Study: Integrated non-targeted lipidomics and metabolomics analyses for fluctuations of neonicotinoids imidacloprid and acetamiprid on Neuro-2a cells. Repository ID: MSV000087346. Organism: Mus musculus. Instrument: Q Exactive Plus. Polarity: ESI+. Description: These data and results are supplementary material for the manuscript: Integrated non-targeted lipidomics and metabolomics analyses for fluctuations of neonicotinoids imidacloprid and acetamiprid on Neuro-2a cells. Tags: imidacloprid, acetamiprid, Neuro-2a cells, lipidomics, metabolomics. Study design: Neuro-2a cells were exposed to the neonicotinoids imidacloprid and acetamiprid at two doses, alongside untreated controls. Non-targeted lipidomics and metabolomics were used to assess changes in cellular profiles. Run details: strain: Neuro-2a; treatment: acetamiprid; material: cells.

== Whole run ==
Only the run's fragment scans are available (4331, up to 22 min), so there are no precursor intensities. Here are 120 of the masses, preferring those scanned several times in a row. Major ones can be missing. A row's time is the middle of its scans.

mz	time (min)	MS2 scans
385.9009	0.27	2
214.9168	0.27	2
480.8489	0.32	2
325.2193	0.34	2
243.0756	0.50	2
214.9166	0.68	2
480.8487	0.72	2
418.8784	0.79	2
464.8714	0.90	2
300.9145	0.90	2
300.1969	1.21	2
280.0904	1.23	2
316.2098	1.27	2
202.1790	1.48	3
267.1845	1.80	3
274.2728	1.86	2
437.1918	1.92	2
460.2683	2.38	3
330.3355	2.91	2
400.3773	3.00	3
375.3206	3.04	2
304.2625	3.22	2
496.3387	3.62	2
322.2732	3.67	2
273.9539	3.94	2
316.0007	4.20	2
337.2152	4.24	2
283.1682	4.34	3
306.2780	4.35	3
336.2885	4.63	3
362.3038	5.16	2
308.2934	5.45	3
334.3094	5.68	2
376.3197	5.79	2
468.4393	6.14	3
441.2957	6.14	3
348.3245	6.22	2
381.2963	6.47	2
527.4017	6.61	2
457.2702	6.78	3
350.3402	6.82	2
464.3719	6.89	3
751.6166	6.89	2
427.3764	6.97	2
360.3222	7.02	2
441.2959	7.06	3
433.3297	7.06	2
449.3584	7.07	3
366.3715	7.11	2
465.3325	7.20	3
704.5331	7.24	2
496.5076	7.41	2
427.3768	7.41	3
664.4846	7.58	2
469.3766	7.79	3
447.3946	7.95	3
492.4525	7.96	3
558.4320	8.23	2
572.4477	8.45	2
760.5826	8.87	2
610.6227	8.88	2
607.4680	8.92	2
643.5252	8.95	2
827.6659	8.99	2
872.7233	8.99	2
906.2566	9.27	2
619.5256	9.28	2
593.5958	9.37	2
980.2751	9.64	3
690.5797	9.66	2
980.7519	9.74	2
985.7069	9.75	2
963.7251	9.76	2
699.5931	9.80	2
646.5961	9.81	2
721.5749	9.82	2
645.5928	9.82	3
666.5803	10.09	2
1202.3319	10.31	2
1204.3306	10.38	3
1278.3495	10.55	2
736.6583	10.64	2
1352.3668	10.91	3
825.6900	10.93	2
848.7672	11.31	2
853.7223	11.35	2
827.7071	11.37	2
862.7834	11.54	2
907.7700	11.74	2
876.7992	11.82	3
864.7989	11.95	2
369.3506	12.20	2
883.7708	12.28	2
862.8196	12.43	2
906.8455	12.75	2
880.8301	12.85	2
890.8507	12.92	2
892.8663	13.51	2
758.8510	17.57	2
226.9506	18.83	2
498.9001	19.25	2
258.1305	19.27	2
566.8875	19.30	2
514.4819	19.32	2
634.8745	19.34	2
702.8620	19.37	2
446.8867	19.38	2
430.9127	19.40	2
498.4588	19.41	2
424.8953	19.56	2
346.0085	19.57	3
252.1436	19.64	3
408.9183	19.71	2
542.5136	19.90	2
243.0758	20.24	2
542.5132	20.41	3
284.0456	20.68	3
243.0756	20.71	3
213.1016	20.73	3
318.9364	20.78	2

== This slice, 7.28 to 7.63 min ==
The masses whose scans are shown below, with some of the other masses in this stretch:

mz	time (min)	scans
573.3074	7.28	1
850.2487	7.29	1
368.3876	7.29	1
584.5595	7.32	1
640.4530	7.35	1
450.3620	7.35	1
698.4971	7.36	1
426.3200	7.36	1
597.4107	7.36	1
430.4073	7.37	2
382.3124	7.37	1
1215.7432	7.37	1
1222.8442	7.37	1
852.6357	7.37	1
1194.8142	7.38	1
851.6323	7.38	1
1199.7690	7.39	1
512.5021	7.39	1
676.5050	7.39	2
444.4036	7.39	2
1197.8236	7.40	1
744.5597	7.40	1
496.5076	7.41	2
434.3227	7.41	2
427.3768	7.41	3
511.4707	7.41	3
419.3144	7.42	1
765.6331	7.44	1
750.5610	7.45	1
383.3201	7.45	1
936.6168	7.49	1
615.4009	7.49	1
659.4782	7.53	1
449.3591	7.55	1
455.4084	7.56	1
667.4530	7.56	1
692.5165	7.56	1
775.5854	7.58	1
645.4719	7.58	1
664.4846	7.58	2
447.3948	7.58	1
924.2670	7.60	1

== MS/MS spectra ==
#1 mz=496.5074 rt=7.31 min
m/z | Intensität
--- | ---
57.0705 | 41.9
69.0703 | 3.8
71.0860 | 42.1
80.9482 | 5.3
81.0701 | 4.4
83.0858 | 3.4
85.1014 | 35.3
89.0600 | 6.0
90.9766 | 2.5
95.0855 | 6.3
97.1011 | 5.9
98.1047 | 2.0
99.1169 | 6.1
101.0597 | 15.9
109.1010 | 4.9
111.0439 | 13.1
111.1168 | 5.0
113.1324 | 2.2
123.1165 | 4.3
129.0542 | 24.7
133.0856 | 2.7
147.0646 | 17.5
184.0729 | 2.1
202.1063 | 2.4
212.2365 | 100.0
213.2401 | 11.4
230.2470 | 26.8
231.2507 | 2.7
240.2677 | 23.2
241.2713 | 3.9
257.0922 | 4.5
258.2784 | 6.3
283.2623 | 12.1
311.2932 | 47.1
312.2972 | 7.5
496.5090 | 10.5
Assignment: Formula candidates: C32H66NO2+ 0.83. Top candidate: [M+H]+ of C32H65NO2. Assuming C32H66NO2+: assigned ions: 311.2932 C20H39O2+, 283.2623 C18H35O2+, 258.2784 C16H36NO+, 240.2677 C16H34N+, 230.2470 C14H32NO+, 212.2365 C14H30N+, 111.1168 C8H15+, 109.1010 C8H13+, 101.0597 C5H9O2+, 99.1169 C7H15+, 97.1011 C7H13+, 95.0855 C7H11+, 85.1014 C6H13+, 81.0701 C6H9+, 71.0860 C5H11+, 57.0705 C4H9+.

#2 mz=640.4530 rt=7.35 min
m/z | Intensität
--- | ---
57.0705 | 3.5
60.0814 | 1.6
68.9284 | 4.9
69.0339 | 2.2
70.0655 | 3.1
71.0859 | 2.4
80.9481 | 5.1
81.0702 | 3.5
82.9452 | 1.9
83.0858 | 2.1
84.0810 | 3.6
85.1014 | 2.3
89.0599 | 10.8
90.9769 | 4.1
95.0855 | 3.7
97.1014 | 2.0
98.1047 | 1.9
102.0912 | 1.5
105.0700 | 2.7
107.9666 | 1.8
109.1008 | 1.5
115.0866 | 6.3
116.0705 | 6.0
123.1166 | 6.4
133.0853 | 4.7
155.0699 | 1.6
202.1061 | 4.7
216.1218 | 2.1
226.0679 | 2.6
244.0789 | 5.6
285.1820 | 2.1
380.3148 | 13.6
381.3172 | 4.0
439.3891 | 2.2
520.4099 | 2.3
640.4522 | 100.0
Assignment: Fragments with one fitting formula: 155.0699 C8H11O3+, 116.0705 C5H10NO2+, 115.0866 C5H11N2O+, 109.1008 C8H13+, 105.0700 C8H9+, 102.0912 C5H12NO+, 97.1014 C7H13+, 95.0855 C7H11+, 89.0599 C4H9O2+, 85.1014 C6H13+, 84.0810 C5H10N+, 83.0858 C6H11+, 81.0702 C6H9+, 71.0859 C5H11+, 70.0655 C4H8N+, 69.0339 C4H5O+, 60.0814 C3H10N+, 57.0705 C4H9+. Often a marker: 89.0599 (polyethylene glycol unit), 84.0810 (lysine or pipecolate immonium), 70.0655 (proline immonium); isomers are possible.

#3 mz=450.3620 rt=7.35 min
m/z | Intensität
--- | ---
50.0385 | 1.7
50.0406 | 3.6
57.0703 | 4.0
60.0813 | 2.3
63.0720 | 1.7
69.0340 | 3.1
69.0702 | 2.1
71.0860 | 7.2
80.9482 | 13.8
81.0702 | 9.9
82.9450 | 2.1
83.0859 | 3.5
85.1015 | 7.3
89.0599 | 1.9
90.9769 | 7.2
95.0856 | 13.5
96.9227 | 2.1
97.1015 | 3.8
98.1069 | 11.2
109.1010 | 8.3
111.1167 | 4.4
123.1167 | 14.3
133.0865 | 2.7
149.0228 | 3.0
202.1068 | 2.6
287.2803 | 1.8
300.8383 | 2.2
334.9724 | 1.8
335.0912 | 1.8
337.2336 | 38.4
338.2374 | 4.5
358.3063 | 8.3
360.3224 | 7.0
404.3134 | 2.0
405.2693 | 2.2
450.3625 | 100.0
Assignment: Fragments with one fitting formula: 133.0865 C6H13O3+, 111.1167 C8H15+, 109.1010 C8H13+, 97.1015 C7H13+, 95.0856 C7H11+, 85.1015 C6H13+, 83.0859 C6H11+, 81.0702 C6H9+, 71.0860 C5H11+, 69.0702 C5H9+, 69.0340 C4H5O+, 60.0813 C3H10N+, 57.0703 C4H9+.

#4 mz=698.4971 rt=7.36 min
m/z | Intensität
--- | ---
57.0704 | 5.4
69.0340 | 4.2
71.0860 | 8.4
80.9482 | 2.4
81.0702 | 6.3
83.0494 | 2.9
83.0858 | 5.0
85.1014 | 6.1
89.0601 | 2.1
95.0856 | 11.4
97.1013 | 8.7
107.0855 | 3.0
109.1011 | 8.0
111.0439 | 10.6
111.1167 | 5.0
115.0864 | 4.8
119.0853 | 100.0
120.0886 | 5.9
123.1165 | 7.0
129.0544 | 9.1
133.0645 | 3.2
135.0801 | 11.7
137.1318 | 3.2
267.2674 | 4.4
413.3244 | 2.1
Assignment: Tentatively CCCCCCCCCCCCCCCCCC(=O)OCC(O)C1OC(c2ccc(C)c(C)c2)OC2COC(c3ccc(C)c(C)c3)OC21 or a related isomer (C42H64O7, [M+NH4]+). This scan alone may not settle the call. Estimated probability 0.51.
Peak assignments: 57.0704 C4H9+; 69.0340 C4H5O+; 71.0860 C5H11+; 81.0702 C6H9+; 83.0858 C6H11+; 85.1014 C6H13+; 95.0856 C7H11+; 97.1013 C7H13+; 109.1011 C8H13+; 111.0439 C6H7O2+; 111.1167 C8H15+; 119.0853 C9H11+; 129.0544 C6H9O3+; 135.0801 C9H11O+; 267.2674 C18H35O+

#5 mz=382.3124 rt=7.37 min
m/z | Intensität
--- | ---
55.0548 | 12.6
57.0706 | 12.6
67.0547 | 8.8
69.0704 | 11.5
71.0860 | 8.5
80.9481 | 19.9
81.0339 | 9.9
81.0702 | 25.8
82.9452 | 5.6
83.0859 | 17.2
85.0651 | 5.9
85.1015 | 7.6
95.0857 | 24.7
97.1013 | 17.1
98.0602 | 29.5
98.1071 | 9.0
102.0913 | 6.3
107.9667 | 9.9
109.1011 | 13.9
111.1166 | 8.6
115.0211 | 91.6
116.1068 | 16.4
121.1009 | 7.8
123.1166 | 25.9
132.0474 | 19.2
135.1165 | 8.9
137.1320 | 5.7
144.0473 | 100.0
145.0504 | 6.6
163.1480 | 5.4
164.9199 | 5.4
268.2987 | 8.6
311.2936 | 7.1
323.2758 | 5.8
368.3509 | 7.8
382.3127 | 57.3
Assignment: Fragments with one fitting formula: 163.1480 C12H19+, 137.1320 C10H17+, 135.1165 C10H15+, 116.1068 C6H14NO+, 111.1166 C8H15+, 109.1011 C8H13+, 102.0913 C5H12NO+, 98.0602 C5H8NO+, 97.1013 C7H13+, 95.0857 C7H11+, 85.1015 C6H13+, 85.0651 C5H9O+, 83.0859 C6H11+, 81.0702 C6H9+, 81.0339 C5H5O+, 71.0860 C5H11+, 69.0704 C5H9+, 67.0547 C5H7+, 55.0548 C4H7+. Formula candidates: C23H44NOS+ 0.43.

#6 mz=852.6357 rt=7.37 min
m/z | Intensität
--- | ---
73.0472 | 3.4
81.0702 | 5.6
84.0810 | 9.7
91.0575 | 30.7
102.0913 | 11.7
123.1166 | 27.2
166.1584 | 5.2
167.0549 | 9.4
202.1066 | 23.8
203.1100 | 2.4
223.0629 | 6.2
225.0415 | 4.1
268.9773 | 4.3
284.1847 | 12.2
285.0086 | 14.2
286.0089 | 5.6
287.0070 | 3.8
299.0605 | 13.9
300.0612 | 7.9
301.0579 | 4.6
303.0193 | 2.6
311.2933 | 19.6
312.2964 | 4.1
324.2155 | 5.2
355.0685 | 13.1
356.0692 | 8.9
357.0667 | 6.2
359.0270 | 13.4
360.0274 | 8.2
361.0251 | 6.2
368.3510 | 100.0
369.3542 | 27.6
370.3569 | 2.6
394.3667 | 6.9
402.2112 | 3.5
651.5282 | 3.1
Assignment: Fragments with one fitting formula: 166.1584 C11H20N+, 102.0913 C5H12NO+, 84.0810 C5H10N+, 81.0702 C6H9+.

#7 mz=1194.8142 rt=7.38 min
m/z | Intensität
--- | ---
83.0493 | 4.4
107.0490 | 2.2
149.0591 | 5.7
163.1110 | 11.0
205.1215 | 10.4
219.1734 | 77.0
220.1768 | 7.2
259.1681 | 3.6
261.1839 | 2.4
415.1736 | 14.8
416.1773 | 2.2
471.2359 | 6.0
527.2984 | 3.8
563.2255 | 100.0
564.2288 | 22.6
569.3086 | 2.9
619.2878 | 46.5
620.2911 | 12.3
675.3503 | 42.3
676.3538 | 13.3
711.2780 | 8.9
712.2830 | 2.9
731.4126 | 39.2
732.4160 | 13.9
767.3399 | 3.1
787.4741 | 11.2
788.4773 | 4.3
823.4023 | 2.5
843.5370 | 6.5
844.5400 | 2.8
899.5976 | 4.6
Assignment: Ion formula probably C73H112NO12+.

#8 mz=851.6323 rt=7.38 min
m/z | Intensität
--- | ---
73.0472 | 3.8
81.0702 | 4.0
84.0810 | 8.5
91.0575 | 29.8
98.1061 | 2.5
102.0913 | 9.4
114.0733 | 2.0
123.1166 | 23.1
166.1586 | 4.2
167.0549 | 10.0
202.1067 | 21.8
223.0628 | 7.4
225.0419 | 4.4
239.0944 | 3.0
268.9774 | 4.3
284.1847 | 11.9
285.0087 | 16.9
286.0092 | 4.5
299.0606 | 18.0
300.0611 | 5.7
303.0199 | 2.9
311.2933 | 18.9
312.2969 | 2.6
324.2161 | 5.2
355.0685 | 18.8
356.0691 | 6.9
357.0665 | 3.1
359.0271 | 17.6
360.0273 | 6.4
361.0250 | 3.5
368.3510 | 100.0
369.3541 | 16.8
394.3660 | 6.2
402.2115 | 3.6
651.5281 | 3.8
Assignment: Fragments with one fitting formula: 102.0913 C5H12NO+, 84.0810 C5H10N+.

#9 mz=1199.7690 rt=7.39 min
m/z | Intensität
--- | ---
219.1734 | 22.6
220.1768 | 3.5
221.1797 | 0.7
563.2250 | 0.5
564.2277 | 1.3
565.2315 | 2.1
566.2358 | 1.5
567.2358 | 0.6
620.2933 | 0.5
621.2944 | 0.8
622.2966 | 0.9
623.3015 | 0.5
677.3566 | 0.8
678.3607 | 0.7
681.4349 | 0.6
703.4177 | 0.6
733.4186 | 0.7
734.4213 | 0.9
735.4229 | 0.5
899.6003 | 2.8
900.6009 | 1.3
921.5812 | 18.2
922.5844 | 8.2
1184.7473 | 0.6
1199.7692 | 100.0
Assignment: [M+Na]+ of C73H108O12, probably Antioxidant 1010, CC(C)(C)c1cc(CCC(=O)OCC(COC(=O)CCc2cc(C(C)(C)C)c(O)c(C(C)(C)C)c2)(COC(=O)CCc2cc(C(C)(C)C)c(O)c(C(C)(C)C)c2)COC(=O)CCc2cc(C(C)(C)C)c(O)c(C(C)(C)C)c2)cc(C(C)(C)C)c1O. Estimated probability 0.72.
Peak assignments: 219.1734 C15H23O+ from *Cc1cc(C(C)(C)C)c(O)c(C(C)(C)C)c1; 921.5812 C56H82NaO9+; 1199.7692 C73H108NaO12+ precursor
Structure candidates for C73H108O12 [M+Na]+, most likely first: Antioxidant 1010, CC(C)(C)c1cc(CCC(=O)OCC(COC(=O)CCc2cc(C(C)(C)C)c(O)c(C(C)(C)C)c2)(COC(=O)CCc2cc(C(C)(C)C)c(O)c(C(C)(C)C)c2)COC(=O)CCc2cc(C(C)(C)C)c(O)c(C(C)(C)C)c2)cc(C(C)(C)C)c1O: 72%; none of these: 28%

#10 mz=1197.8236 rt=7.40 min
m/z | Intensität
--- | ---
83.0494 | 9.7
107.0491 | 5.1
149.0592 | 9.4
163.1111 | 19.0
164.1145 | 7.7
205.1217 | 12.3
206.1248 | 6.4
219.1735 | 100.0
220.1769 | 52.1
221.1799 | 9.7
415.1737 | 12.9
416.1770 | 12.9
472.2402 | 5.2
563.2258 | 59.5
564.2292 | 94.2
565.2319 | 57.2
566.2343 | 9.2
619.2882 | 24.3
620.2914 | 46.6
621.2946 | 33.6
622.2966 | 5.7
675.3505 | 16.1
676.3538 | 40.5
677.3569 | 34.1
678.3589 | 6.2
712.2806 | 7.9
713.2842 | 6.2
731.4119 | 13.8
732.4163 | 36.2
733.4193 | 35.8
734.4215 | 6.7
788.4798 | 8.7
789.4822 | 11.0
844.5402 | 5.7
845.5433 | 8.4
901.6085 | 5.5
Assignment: Fragments with one fitting formula: 107.0491 C7H7O+, 83.0494 C5H7O+.

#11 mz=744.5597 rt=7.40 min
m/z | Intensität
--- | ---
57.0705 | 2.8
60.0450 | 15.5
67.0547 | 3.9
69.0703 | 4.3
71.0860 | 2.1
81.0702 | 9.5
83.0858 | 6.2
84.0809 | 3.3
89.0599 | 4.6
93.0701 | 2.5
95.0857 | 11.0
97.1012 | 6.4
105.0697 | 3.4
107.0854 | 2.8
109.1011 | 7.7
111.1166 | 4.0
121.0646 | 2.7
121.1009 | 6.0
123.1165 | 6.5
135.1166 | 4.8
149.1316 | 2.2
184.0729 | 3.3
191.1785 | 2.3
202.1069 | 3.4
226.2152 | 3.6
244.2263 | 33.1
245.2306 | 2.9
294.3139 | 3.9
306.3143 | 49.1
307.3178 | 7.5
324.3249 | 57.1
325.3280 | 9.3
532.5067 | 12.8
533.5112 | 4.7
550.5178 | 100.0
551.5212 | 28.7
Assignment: Likely formula C41H77NO10 ([M+H]+, ion C41H78NO10+). Estimated probability 0.90.
Peak assignments: 60.0450 C2H6NO+; 69.0703 C5H9+; 81.0702 C6H9+; 83.0858 C6H11+; 95.0857 C7H11+; 97.1012 C7H13+; 109.1011 C8H13+; 111.1166 C8H15+; 135.1166 C10H15+; 244.2263 C14H30NO2+; 306.3143 C21H40N+; 324.3249 C21H42NO+; 532.5067 C35H66NO2+; 550.5178 C35H68NO3+

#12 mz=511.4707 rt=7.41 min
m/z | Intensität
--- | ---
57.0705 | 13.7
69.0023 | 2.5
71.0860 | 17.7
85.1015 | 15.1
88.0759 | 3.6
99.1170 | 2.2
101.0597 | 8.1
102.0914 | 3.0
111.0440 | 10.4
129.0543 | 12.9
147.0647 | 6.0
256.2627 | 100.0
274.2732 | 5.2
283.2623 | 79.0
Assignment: Composition C32H63O4+; not identified further. Estimated probability 0.93. Class: Fatty Acyls. This scan alone may not settle the call.
Peak assignments: 57.0705 C4H9+; 71.0860 C5H11+; 85.1015 C6H13+; 101.0597 C5H9O2+; 111.0440 C6H7O2+; 129.0543 C6H9O3+; 147.0647 C6H11O4+; 283.2623 C18H35O2+

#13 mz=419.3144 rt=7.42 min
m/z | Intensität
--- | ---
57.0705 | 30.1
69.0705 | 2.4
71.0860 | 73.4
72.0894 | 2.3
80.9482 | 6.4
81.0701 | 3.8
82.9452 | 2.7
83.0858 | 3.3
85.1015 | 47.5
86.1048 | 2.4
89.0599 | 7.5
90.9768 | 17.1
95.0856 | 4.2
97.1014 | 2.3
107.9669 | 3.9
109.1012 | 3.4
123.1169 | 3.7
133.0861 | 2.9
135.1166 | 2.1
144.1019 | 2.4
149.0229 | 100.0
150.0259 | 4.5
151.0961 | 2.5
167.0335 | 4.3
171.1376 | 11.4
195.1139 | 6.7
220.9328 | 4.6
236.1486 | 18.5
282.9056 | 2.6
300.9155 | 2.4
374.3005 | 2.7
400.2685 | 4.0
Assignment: Formula candidates: C26H43O4+ 0.86. Assuming C26H43O4+: peaks explained: 171.1376 C10H19O2+, 167.0335 C8H7O4+, 149.0229 C8H5O3+, 95.0856 C7H11+, 85.1015 C6H13+, 71.0860 C5H11+, 57.0705 C4H9+. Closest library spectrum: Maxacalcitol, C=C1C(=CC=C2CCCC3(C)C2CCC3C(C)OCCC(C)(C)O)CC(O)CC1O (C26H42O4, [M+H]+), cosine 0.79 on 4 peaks; too weak to name it.

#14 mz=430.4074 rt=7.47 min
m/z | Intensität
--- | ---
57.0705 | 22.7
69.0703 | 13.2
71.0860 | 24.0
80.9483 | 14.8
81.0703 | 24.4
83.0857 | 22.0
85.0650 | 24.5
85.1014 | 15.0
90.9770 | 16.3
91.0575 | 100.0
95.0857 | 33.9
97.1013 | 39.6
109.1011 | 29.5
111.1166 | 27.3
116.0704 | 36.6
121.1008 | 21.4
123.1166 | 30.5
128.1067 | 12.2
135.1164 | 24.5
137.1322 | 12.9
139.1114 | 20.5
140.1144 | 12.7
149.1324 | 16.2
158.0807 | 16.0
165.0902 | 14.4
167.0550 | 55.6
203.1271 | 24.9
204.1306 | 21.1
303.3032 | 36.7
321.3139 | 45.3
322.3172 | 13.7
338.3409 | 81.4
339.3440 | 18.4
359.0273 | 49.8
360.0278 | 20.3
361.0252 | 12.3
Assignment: Fragments with one fitting formula: 149.1324 C11H17+, 139.1114 C9H15O+, 137.1322 C10H17+, 135.1164 C10H15+, 128.1067 C7H14NO+, 116.0704 C5H10NO2+, 111.1166 C8H15+, 109.1011 C8H13+, 97.1013 C7H13+, 95.0857 C7H11+, 85.1014 C6H13+, 85.0650 C5H9O+, 83.0857 C6H11+, 81.0703 C6H9+, 71.0860 C5H11+, 69.0703 C5H9+, 57.0705 C4H9+.

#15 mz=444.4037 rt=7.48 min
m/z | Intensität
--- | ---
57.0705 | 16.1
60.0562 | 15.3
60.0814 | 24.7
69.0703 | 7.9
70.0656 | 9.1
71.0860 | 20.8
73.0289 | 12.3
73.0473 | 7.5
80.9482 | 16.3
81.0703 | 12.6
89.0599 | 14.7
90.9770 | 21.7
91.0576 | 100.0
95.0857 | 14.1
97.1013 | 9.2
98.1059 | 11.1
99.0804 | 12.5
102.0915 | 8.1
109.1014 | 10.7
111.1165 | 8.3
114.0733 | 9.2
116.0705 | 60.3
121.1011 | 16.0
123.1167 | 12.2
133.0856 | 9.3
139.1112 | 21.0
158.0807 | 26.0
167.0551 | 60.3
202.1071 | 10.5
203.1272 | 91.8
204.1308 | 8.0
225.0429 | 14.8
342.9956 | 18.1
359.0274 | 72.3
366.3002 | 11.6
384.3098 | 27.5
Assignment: Ion formula probably C26H54NO4+. Estimated probability 0.71. Class: Fatty Acyls. This scan alone may not settle the call.
Peak assignments: 57.0705 C4H9+; 69.0703 C5H9+; 71.0860 C5H11+; 73.0289 C3H5O2+; 81.0703 C6H9+; 95.0857 C7H11+; 97.1013 C7H13+; 99.0804 C6H11O+; 109.1014 C8H13+; 111.1165 C8H15+; 139.1112 C9H15O+; 158.0807 C7H12NO3+; 203.1272 C10H19O4+

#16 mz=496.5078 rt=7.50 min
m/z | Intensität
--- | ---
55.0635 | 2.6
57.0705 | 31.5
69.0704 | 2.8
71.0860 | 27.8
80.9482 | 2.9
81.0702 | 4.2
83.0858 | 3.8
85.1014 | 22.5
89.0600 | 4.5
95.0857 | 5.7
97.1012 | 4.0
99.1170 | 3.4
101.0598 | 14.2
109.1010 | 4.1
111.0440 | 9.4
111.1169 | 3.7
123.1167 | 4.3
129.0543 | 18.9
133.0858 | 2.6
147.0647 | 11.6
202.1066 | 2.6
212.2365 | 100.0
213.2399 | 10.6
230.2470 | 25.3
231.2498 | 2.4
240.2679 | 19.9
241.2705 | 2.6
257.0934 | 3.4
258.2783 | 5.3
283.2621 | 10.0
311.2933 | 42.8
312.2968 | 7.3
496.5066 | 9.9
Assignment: Formula candidates: C32H66NO2+ 0.71. Top candidate: [M+H]+ of C32H65NO2. Assuming C32H66NO2+: fragments: 311.2933 C20H39O2+, 283.2621 C18H35O2+, 258.2783 C16H36NO+, 240.2679 C16H34N+, 230.2470 C14H32NO+, 212.2365 C14H30N+, 109.1010 C8H13+, 101.0598 C5H9O2+, 97.1012 C7H13+, 95.0857 C7H11+, 85.1014 C6H13+, 81.0702 C6H9+, 71.0860 C5H11+, 57.0705 C4H9+.

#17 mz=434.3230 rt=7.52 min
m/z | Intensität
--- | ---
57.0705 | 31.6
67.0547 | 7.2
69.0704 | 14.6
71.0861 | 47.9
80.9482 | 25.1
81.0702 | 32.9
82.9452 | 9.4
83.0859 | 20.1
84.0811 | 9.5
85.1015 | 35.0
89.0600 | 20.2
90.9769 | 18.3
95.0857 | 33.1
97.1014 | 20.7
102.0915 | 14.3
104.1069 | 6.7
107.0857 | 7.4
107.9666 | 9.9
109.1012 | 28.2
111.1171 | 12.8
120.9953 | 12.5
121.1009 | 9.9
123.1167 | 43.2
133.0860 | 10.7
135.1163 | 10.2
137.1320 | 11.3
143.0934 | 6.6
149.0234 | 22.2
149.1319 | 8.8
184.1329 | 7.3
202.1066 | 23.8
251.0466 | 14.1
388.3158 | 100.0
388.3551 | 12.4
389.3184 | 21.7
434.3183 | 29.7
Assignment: Fragments with one fitting formula: 149.1319 C11H17+, 137.1320 C10H17+, 135.1163 C10H15+, 133.0860 C6H13O3+, 111.1171 C8H15+, 109.1012 C8H13+, 107.0857 C8H11+, 104.1069 C5H14NO+, 102.0915 C5H12NO+, 97.1014 C7H13+, 95.0857 C7H11+, 89.0600 C4H9O2+, 85.1015 C6H13+, 84.0811 C5H10N+, 83.0859 C6H11+, 81.0702 C6H9+, 71.0861 C5H11+, 69.0704 C5H9+, 67.0547 C5H7+. Often a marker: 89.0600 (polyethylene glycol unit); isomers are possible.

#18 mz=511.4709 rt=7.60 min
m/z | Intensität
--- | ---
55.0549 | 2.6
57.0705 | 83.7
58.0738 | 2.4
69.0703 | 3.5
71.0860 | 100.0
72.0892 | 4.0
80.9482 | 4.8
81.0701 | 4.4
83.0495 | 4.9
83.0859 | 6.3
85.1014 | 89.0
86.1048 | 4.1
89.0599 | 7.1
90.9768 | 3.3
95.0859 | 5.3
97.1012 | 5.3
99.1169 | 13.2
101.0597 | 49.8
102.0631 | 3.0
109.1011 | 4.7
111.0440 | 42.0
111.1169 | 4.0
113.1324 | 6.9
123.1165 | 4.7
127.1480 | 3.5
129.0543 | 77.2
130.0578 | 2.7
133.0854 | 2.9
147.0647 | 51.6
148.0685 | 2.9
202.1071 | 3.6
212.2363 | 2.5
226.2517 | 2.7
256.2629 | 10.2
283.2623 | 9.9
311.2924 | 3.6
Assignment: Composition C32H63O4+; not identified further. Estimated probability 0.91. Class: Fatty Acyls. This scan alone may not settle the call.
Peak assignments: 57.0705 C4H9+; 71.0860 C5H11+; 81.0701 C6H9+; 83.0495 C5H7O+; 83.0859 C6H11+; 85.1014 C6H13+; 95.0859 C7H11+; 97.1012 C7H13+; 99.1169 C7H15+; 101.0597 C5H9O2+; 109.1011 C8H13+; 111.0440 C6H7O2+; 113.1324 C8H17+; 129.0543 C6H9O3+; 147.0647 C6H11O4+; 283.2623 C18H35O2+

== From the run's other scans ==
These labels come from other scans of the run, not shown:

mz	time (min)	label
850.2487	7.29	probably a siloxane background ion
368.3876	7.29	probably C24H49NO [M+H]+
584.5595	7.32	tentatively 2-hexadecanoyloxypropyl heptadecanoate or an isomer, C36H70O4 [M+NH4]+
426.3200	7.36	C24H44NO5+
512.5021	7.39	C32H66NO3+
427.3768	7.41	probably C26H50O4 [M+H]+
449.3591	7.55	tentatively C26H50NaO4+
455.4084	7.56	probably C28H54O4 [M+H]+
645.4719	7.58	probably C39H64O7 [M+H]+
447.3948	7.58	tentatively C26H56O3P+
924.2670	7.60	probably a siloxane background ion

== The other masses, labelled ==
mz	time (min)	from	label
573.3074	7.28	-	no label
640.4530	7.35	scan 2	no label
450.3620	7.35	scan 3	no label
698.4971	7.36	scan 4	tentatively CCCCCCCCCCCCCCCCCC(=O)OCC(O)C1OC(c2ccc(C)c(C)c2)OC2COC(c3ccc(C)c(C)c3)OC21 or an isomer, C42H64O7 [M+NH4]+
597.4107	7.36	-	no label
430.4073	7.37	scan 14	no label
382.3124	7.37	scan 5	no label
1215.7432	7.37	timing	probably [M+K]+ of the molecule that gives 1199.7690 (likely Antioxidant 1010), usually a lab contaminant
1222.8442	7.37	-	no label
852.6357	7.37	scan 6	no label
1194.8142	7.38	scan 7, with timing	probably [M+NH4]+ of the molecule that gives 1199.7690 (likely Antioxidant 1010), usually a lab contaminant
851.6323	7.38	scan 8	no label
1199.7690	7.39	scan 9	likely Antioxidant 1010, C73H108O12 [M+Na]+, usually a lab contaminant
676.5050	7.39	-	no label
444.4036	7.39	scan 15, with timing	probably [M+NH4]+ of the molecule that gives 427.3768 (C26H50O4)
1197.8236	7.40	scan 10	no label
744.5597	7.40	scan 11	probably C41H77NO10 [M+H]+
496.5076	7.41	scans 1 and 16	no label
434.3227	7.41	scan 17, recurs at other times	no label (perhaps background, or a peak's tail)
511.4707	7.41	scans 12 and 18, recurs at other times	probably C32H63O4+ (perhaps background, or a peak's tail)
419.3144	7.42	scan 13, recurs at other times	no label (perhaps background, or a peak's tail)
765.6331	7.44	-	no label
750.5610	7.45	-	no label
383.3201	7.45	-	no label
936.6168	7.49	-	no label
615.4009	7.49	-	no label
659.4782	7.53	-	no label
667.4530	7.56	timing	probably [M+Na]+ of the molecule that gives 645.4719 (C39H64O7)
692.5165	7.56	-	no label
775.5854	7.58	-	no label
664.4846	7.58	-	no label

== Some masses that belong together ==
- At 7.39 min, 3 masses probably come from one molecule, likely Antioxidant 1010 (C73H108O12), usually a lab contaminant: 1199.7690 [M+Na]+, 1194.8142 [M+NH4]+ and 1215.7432 [M+K]+.
- At 7.41 min, 2 masses probably come from one molecule, C26H50O4: 427.3768 [M+H]+ and 444.4036 [M+NH4]+.
- At 7.58 min, 2 masses probably come from one molecule, C39H64O7: 645.4719 [M+H]+ and 667.4530 [M+Na]+.